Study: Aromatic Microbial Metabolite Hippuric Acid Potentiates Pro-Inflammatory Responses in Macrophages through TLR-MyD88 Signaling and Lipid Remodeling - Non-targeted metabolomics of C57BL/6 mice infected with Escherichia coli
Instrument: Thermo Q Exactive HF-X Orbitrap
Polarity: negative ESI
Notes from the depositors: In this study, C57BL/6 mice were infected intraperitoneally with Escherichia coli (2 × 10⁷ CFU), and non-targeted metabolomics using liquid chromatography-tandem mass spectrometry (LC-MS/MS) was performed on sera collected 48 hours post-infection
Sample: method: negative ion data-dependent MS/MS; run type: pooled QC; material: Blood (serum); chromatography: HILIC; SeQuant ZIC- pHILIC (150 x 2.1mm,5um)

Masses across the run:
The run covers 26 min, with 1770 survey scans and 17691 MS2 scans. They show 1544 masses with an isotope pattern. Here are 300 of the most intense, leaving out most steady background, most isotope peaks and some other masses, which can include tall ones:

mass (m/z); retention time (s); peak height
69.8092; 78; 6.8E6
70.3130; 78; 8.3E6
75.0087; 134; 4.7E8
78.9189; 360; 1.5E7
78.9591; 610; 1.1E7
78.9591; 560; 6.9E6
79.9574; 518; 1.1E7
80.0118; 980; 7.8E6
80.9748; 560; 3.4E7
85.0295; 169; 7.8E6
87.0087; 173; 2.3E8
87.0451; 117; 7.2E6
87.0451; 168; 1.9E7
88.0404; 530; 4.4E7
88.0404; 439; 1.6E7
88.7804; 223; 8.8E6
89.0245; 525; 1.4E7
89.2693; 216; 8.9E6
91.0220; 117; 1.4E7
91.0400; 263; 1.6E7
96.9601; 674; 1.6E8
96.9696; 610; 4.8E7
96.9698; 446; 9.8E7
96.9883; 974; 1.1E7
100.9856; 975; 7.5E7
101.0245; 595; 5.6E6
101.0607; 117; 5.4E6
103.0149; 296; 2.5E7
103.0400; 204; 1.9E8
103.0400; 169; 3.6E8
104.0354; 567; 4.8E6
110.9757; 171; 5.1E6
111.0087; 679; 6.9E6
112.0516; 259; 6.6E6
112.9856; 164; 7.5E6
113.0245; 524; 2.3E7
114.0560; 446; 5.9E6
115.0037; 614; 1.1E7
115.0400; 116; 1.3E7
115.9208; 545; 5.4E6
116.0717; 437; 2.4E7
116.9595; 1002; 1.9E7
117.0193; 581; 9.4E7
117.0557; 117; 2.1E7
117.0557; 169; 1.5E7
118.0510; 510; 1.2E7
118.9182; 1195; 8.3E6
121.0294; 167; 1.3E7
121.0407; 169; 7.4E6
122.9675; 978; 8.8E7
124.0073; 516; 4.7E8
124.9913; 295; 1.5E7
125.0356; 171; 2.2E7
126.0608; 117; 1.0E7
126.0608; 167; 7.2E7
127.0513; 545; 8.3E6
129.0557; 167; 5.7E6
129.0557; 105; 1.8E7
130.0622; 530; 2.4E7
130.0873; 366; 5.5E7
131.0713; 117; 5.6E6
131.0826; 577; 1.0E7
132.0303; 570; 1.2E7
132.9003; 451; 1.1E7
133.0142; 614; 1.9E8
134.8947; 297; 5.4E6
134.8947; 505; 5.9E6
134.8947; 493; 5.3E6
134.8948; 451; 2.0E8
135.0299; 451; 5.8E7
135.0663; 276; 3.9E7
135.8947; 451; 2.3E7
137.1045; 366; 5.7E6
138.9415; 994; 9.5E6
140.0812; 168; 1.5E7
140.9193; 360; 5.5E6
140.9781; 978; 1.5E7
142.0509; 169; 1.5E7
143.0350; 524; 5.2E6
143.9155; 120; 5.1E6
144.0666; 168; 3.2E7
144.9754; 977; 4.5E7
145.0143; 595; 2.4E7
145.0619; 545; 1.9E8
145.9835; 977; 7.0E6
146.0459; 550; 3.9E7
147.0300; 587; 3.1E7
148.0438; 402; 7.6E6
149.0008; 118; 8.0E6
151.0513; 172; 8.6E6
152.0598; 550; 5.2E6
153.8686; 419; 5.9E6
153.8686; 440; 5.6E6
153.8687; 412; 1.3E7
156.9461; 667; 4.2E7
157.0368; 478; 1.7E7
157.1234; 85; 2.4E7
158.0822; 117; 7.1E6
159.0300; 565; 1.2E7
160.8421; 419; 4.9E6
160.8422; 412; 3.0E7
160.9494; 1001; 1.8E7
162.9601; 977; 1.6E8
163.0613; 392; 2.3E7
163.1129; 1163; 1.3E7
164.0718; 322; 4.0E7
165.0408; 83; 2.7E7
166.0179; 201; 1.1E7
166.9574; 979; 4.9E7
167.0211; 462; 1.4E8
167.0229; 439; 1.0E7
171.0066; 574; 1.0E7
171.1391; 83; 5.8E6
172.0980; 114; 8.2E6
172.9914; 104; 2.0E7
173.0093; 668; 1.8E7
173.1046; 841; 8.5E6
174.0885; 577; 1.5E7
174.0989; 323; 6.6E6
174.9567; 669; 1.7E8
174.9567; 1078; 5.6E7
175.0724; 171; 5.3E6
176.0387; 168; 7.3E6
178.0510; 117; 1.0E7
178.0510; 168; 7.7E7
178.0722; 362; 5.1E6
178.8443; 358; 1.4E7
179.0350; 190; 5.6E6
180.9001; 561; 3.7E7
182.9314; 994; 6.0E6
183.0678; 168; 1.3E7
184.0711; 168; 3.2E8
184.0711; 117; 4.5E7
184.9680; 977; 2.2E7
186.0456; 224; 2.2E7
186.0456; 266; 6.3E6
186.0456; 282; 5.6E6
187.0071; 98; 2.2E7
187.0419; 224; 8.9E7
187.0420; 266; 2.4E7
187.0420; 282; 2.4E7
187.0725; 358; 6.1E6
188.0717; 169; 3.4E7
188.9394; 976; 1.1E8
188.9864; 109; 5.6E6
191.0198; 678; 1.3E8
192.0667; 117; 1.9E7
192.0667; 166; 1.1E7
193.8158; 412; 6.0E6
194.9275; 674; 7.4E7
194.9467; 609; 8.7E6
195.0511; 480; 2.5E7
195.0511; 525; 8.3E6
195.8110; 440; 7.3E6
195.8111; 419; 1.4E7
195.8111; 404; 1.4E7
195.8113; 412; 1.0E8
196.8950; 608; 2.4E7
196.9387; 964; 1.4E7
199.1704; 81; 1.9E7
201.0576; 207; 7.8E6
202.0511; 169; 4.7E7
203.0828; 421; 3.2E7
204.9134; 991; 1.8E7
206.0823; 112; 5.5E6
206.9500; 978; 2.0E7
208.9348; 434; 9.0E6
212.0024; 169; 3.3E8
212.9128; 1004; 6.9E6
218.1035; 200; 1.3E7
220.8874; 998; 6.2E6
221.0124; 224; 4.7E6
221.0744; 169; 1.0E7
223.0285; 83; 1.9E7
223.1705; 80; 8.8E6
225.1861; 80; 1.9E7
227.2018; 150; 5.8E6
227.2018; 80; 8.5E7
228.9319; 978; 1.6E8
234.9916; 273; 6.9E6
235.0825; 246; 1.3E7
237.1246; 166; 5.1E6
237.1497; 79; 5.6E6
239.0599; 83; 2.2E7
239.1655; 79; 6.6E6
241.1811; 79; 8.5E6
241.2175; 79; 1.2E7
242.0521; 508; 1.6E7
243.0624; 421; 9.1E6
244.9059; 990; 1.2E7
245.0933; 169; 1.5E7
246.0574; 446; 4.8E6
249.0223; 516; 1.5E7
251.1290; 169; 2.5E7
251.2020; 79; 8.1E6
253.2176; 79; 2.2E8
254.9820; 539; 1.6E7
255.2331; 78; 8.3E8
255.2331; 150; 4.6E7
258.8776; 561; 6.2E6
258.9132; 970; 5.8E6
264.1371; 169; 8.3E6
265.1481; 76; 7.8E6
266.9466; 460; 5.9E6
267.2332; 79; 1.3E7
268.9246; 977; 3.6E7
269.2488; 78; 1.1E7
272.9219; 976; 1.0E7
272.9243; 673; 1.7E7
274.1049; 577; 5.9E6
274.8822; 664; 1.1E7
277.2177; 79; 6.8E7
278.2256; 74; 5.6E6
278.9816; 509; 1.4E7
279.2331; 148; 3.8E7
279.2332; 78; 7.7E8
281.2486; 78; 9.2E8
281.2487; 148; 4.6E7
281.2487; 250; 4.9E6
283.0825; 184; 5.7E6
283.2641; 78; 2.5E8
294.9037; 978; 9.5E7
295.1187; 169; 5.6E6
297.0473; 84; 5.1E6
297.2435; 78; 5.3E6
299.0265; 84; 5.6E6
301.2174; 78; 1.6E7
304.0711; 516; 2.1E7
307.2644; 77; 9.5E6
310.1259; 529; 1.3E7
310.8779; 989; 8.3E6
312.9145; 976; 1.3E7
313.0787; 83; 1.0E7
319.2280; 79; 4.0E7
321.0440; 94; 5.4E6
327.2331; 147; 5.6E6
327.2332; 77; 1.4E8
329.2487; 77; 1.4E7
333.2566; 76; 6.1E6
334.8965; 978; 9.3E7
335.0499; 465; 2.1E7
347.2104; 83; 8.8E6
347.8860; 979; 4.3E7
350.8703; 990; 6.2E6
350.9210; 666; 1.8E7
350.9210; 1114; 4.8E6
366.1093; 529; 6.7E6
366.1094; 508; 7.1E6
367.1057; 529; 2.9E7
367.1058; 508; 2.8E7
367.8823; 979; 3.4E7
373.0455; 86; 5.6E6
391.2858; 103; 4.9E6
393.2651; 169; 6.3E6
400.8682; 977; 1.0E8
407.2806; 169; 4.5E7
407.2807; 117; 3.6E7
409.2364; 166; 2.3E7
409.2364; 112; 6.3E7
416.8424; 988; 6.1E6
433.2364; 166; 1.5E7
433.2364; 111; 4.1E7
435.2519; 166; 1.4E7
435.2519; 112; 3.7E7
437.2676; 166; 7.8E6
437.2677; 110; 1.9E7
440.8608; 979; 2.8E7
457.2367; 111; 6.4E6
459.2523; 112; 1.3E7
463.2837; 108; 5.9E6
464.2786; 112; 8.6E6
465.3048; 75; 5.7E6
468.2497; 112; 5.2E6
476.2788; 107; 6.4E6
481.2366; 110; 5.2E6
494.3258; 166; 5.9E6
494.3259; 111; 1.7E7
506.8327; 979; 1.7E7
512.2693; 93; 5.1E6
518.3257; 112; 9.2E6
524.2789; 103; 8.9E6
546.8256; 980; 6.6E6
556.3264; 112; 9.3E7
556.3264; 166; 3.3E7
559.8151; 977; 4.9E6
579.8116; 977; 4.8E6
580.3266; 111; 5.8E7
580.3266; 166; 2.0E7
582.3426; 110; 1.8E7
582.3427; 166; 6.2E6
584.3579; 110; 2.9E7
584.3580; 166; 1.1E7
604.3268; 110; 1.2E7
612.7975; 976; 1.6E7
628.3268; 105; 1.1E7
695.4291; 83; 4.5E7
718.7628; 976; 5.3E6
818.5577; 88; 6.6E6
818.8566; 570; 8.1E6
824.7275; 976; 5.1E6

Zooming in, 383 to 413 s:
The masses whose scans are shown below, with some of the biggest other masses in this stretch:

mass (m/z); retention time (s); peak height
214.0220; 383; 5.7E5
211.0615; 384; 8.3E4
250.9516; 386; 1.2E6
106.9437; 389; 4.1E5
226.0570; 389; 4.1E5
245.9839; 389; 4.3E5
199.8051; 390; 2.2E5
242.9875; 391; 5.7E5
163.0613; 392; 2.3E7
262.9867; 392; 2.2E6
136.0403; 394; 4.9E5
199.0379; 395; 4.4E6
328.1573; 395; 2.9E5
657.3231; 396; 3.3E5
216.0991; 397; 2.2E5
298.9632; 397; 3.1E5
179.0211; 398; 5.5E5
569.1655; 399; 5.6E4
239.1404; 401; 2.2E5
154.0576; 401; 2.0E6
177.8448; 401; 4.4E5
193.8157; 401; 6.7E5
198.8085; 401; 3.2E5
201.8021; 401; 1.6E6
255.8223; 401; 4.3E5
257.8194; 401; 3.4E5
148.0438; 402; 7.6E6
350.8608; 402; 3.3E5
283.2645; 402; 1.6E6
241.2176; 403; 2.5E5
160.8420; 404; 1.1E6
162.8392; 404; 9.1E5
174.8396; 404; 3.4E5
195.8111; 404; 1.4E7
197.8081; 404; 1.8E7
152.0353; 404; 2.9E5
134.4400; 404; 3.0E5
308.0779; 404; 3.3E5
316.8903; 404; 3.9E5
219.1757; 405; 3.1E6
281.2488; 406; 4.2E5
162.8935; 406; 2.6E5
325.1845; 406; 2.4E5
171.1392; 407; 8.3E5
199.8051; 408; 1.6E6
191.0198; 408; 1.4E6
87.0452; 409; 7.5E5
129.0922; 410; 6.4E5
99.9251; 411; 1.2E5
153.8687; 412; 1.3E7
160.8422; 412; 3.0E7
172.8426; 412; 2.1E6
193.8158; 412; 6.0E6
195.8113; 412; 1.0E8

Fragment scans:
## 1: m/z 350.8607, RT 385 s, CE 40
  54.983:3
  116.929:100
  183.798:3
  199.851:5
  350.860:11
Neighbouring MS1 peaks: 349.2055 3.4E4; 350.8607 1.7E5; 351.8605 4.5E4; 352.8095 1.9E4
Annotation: Likely inorganic or metal-containing ion. Confidence 0.65.

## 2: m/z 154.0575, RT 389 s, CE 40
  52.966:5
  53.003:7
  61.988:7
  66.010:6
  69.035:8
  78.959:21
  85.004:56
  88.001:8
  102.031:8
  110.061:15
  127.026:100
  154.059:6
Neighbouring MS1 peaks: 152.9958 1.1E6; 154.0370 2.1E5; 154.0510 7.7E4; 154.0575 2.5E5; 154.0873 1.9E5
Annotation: Unassigned. The spectrum may be mixed.

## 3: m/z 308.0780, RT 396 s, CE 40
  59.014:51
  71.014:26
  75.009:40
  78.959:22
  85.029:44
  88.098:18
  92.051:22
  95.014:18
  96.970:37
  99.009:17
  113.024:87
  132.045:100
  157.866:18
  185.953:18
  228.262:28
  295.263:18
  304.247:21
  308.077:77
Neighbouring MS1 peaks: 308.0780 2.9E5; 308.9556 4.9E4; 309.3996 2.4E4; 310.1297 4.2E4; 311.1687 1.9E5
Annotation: Likely formula C14H15NO7 ([M-H]-, ion C14H14NO7-). Confidence 0.94.
Possible structures for C14H15NO7 [M-H]- (probability):
- Indoxyl-beta-glucuronide, O=C(O)C1OC(Oc2c[nH]c3ccccc23)C(O)C(O)C1O: 0.14
- something else: 0.86
Fragment ions:
- 59.014 = C2H3O2-
- 71.014 = C3H3O2-
- 75.009 = C2H3O3-
- 85.029 = C4H5O2-
- 92.051 = C6H6N-
- 95.014 = C5H3O2-
- 99.009 = C4H3O3-
- 113.024 = C5H5O3- (C9H9NO4 lost)
- 132.045 = C8H6NO- (C6H8O6 lost)
- 308.077 = C14H14NO7- precursor

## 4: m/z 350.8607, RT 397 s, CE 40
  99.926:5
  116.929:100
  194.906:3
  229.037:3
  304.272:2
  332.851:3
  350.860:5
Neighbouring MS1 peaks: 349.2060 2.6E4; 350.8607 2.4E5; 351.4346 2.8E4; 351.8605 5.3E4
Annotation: Likely inorganic or metal-containing ion. Confidence 0.80.

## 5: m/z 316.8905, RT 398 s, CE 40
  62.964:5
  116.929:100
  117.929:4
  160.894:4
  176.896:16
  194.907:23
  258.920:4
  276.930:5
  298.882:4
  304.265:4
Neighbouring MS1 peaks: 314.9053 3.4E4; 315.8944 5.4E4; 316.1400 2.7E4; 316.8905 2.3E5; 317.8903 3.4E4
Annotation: Likely inorganic or metal-containing ion. Confidence 0.80.

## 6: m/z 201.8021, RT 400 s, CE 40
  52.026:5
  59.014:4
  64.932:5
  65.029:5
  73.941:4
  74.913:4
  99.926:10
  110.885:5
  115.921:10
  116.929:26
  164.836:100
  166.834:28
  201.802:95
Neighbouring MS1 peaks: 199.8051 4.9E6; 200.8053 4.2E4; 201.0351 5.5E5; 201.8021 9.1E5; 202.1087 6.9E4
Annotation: Likely inorganic or metal-containing ion. Confidence 0.80.

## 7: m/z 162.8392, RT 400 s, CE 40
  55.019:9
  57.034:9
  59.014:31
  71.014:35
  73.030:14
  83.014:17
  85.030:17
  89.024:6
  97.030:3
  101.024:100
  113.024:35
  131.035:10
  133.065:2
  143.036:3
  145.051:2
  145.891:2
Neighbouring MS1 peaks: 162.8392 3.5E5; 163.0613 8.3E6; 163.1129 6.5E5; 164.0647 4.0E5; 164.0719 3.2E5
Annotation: Unknown. The spectrum may be mixed.

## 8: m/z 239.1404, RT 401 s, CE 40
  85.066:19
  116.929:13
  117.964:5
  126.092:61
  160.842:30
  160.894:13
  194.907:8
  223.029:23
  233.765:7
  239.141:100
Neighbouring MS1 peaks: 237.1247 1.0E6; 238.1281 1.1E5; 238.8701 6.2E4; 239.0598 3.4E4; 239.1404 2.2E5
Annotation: Best ion formula, uncertain: C12H19N2O3-.

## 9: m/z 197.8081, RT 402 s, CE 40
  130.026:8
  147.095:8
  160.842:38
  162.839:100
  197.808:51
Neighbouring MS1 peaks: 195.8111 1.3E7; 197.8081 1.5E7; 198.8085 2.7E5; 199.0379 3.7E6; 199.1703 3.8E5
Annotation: Likely inorganic or metal-containing ion. Confidence 0.65.

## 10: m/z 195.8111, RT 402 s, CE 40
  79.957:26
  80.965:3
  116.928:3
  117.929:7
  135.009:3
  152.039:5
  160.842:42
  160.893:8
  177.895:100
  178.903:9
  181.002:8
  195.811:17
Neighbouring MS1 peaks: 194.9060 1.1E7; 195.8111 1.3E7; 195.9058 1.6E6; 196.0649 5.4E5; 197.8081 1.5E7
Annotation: Likely inorganic or metal-containing ion. Confidence 0.80.

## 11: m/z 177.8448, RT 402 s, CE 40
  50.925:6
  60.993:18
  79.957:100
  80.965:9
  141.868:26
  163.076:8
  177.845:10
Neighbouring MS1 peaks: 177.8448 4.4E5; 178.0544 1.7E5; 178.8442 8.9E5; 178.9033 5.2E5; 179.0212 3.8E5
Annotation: Likely inorganic or metal-containing ion. Confidence 0.65.

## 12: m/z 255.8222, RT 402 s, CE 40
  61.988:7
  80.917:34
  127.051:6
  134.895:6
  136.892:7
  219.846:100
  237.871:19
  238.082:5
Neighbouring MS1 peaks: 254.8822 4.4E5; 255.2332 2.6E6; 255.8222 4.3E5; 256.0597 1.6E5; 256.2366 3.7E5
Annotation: Likely inorganic or metal-containing ion. Confidence 0.80. The spectrum may be mixed.

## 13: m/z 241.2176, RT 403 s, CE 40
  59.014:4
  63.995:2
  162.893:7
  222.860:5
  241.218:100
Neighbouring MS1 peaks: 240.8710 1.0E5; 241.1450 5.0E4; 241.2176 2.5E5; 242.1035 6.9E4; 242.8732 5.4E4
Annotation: Best ion formula, uncertain: C15H29O2-.

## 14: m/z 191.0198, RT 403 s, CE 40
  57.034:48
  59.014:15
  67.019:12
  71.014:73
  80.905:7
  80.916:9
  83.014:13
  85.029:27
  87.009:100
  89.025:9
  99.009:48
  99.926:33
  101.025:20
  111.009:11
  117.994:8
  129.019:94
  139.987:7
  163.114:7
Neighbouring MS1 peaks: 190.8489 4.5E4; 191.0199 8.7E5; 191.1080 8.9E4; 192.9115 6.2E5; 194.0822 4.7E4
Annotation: Tentatively Citric acid, O=C(O)CC(O)(CC(=O)O)C(=O)O (C6H8O7, [M-H]-). Confidence 0.65.
Possible structures for C6H8O7 [M-H]- (probability):
- Citric acid, O=C(O)CC(O)(CC(=O)O)C(=O)O: 0.65
- Glucaro-1,4-lactone, O=C1OC(C(O)C(=O)O)C(O)C1O: 0.05
- something else: 0.30
Fragment ions:
- 57.034 = C3H5O- (C3H2O6 lost)
- 59.014 = C2H3O2- (C4H4O5 lost)
- 67.019 = C4H3O- (C2H4O6 lost)
- 71.014 = C3H3O2- (C3H4O5 lost)
- 83.014 = C4H3O2- (C2H4O5 lost)
- 85.029 = C4H5O2- (C2H2O5 lost)
- 87.009 = C3H3O3- (C3H4O4 lost)
- 89.025 = C3H5O3- (C3H2O4 lost)
- 99.009 = C4H3O3- (C2H4O4 lost)
- 101.025 = C4H5O3- (C2H2O4 lost)
- 111.009 = C5H3O3- (CH4O4 lost)
- 129.019 = C5H5O4- (CH2O3 lost)

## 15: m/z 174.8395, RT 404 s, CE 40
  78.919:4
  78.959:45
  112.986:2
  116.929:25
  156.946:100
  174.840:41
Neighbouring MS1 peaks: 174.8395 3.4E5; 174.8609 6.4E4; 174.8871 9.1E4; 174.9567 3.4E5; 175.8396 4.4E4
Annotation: Likely inorganic or metal-containing ion. Confidence 0.65. The spectrum may be mixed.

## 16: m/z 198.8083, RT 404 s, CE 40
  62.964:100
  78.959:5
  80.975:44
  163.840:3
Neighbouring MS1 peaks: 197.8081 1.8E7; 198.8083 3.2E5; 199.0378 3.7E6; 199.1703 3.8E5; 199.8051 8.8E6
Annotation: Likely inorganic or metal-containing ion. Confidence 0.80. The spectrum may be mixed.

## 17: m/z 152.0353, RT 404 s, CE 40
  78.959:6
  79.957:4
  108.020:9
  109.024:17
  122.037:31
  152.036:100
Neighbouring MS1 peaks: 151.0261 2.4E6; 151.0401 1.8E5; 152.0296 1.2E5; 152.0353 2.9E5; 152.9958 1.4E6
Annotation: Likely formula C7H7NO3 ([M-H]-, ion C7H6NO3-).

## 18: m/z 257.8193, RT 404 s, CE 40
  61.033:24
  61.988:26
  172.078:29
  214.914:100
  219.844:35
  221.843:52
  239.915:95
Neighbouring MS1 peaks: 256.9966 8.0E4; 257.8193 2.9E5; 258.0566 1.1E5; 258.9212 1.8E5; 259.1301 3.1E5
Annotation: Likely inorganic or metal-containing ion. Confidence 0.80.

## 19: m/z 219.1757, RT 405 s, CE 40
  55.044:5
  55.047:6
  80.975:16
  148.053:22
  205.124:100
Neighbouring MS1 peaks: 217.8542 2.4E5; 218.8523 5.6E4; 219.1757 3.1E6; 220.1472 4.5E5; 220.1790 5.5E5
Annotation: Best ion formula, uncertain: C15H23O-. Some main peaks are unassigned, so the spectrum may be mixed.

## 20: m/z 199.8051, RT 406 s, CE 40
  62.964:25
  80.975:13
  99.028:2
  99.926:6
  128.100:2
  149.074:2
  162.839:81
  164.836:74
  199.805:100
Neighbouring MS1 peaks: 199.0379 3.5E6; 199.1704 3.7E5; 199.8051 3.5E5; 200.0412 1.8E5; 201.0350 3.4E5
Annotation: Likely inorganic or metal-containing ion. Confidence 0.80.

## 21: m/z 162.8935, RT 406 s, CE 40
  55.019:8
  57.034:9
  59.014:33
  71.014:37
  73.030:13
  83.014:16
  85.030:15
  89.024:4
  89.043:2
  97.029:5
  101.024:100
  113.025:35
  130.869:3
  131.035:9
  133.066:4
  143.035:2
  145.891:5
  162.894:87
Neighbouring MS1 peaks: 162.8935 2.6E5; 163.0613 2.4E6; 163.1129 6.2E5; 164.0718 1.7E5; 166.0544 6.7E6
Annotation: No annotation. The spectrum may be mixed.

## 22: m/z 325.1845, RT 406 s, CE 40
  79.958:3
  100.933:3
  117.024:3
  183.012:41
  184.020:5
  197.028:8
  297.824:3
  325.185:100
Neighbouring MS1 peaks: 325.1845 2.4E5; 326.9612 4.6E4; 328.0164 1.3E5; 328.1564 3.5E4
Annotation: [M-H]- of C18H30O3S; a weak lead is 4-dodecan-6-ylbenzenesulfonic acid, CCCCCCC(CCCCC)c1ccc(S(=O)(=O)O)cc1 or something close to it. Confidence 0.52. Class: Benzene and substituted derivatives.
Fragment ions:
- 183.012 = C8H7O3S- (C10H22 lost)
- 184.020 = C8H8O3S-•
- 197.028 = C9H9O3S- (C9H20 lost)
- 325.185 = C18H29O3S- precursor

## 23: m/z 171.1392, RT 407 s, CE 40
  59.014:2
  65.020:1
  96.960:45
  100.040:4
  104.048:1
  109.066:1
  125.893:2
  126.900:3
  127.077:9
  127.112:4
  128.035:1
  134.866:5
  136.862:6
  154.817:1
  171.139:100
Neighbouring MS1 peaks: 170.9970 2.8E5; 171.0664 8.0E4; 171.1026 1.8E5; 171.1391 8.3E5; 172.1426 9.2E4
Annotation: Likely formula C10H20O2 ([M-H]-, ion C10H19O2-).

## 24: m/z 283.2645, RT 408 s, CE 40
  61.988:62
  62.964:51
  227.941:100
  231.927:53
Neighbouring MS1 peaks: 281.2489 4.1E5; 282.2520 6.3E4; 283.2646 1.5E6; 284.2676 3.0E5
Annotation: Best ion formula, uncertain: C18H35O2-. Some main peaks are unassigned, so the spectrum may be mixed.

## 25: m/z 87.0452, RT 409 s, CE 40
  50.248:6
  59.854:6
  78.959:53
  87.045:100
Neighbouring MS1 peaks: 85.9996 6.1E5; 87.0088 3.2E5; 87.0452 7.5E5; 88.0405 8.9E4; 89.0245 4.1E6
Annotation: Composition C4H7O2-; not identified further. Another ion of the same compound would help confirm this.

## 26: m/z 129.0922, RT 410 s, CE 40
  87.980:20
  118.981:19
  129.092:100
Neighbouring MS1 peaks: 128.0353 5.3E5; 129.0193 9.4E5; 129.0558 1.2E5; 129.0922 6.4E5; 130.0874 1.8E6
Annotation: Composition C7H13O2-; not identified further. A better scan would help confirm this. The spectrum may be mixed.

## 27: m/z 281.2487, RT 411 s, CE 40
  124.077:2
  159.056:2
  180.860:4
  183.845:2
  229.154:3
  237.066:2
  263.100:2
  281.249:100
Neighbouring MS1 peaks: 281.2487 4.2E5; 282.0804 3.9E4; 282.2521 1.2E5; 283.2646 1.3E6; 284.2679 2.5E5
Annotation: Best ion formula, uncertain: C18H33O2-.

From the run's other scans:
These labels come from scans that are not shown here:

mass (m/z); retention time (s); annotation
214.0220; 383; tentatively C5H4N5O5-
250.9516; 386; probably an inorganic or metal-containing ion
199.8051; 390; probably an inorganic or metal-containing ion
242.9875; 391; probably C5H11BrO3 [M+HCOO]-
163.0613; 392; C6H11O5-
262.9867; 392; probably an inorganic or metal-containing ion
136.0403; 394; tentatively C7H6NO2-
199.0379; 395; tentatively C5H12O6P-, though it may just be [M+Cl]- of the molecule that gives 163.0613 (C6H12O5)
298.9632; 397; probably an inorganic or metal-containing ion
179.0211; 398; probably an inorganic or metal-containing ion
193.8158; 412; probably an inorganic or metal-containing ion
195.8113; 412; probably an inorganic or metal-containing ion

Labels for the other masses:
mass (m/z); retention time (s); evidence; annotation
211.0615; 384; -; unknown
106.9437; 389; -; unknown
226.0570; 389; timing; probably [M+NO3]- of the molecule that gives 163.0613 (C6H12O5)
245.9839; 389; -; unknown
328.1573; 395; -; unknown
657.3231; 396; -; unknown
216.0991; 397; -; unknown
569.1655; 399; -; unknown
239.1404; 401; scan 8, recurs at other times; tentatively C12H19N2O3- (perhaps background, or a peak's tail)
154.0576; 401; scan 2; unknown
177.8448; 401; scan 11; probably an inorganic or metal-containing ion
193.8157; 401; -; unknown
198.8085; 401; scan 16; probably an inorganic or metal-containing ion
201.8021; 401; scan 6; probably an inorganic or metal-containing ion
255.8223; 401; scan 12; probably an inorganic or metal-containing ion
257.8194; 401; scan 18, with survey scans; probably an isotope peak of 255.8223
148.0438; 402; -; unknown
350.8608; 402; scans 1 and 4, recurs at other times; probably an inorganic or metal-containing ion (perhaps background, or a peak's tail)
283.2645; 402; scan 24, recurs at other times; tentatively C18H35O2- (the spectrum may be mixed) (perhaps background, or a peak's tail)
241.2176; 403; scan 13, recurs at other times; tentatively C15H29O2- (perhaps background, or a peak's tail)
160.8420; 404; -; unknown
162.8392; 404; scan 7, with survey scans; probably an isotope peak of 160.8420
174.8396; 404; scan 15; probably an inorganic or metal-containing ion
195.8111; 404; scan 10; probably an inorganic or metal-containing ion
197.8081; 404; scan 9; probably an inorganic or metal-containing ion
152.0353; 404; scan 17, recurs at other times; probably C7H7NO3 [M-H]- (perhaps background, or a peak's tail)
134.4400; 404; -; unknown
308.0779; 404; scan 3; probably C14H15NO7 [M-H]-
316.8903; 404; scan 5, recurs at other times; probably an inorganic or metal-containing ion (perhaps background, or a peak's tail)
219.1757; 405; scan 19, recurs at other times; tentatively C15H23O- (the spectrum may be mixed) (perhaps background, or a peak's tail)
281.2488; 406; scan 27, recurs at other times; tentatively C18H33O2- (perhaps background, or a peak's tail)
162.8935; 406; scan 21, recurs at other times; unknown (perhaps background, or a peak's tail)
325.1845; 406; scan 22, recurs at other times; tentatively 4-dodecan-6-ylbenzenesulfonic acid or an isomer, C18H30O3S [M-H]-, usually a lab contaminant (perhaps background, or a peak's tail)
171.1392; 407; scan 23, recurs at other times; probably C10H20O2 [M-H]- (perhaps background, or a peak's tail)
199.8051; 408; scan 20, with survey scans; probably an isotope peak of 197.8080
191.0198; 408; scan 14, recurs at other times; tentatively Citric acid, C6H8O7 [M-H]- (perhaps background, or a peak's tail)
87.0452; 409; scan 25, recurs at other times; probably C4H7O2- (perhaps background, or a peak's tail)
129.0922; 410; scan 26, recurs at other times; probably C7H13O2- (the spectrum may be mixed) (perhaps background, or a peak's tail)
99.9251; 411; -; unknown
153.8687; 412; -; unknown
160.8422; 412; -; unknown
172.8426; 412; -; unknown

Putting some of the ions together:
- At 392 s, 2 masses probably come from one molecule, C6H12O5: 163.0613 [M-H]- and 226.0570 [M+NO3]-.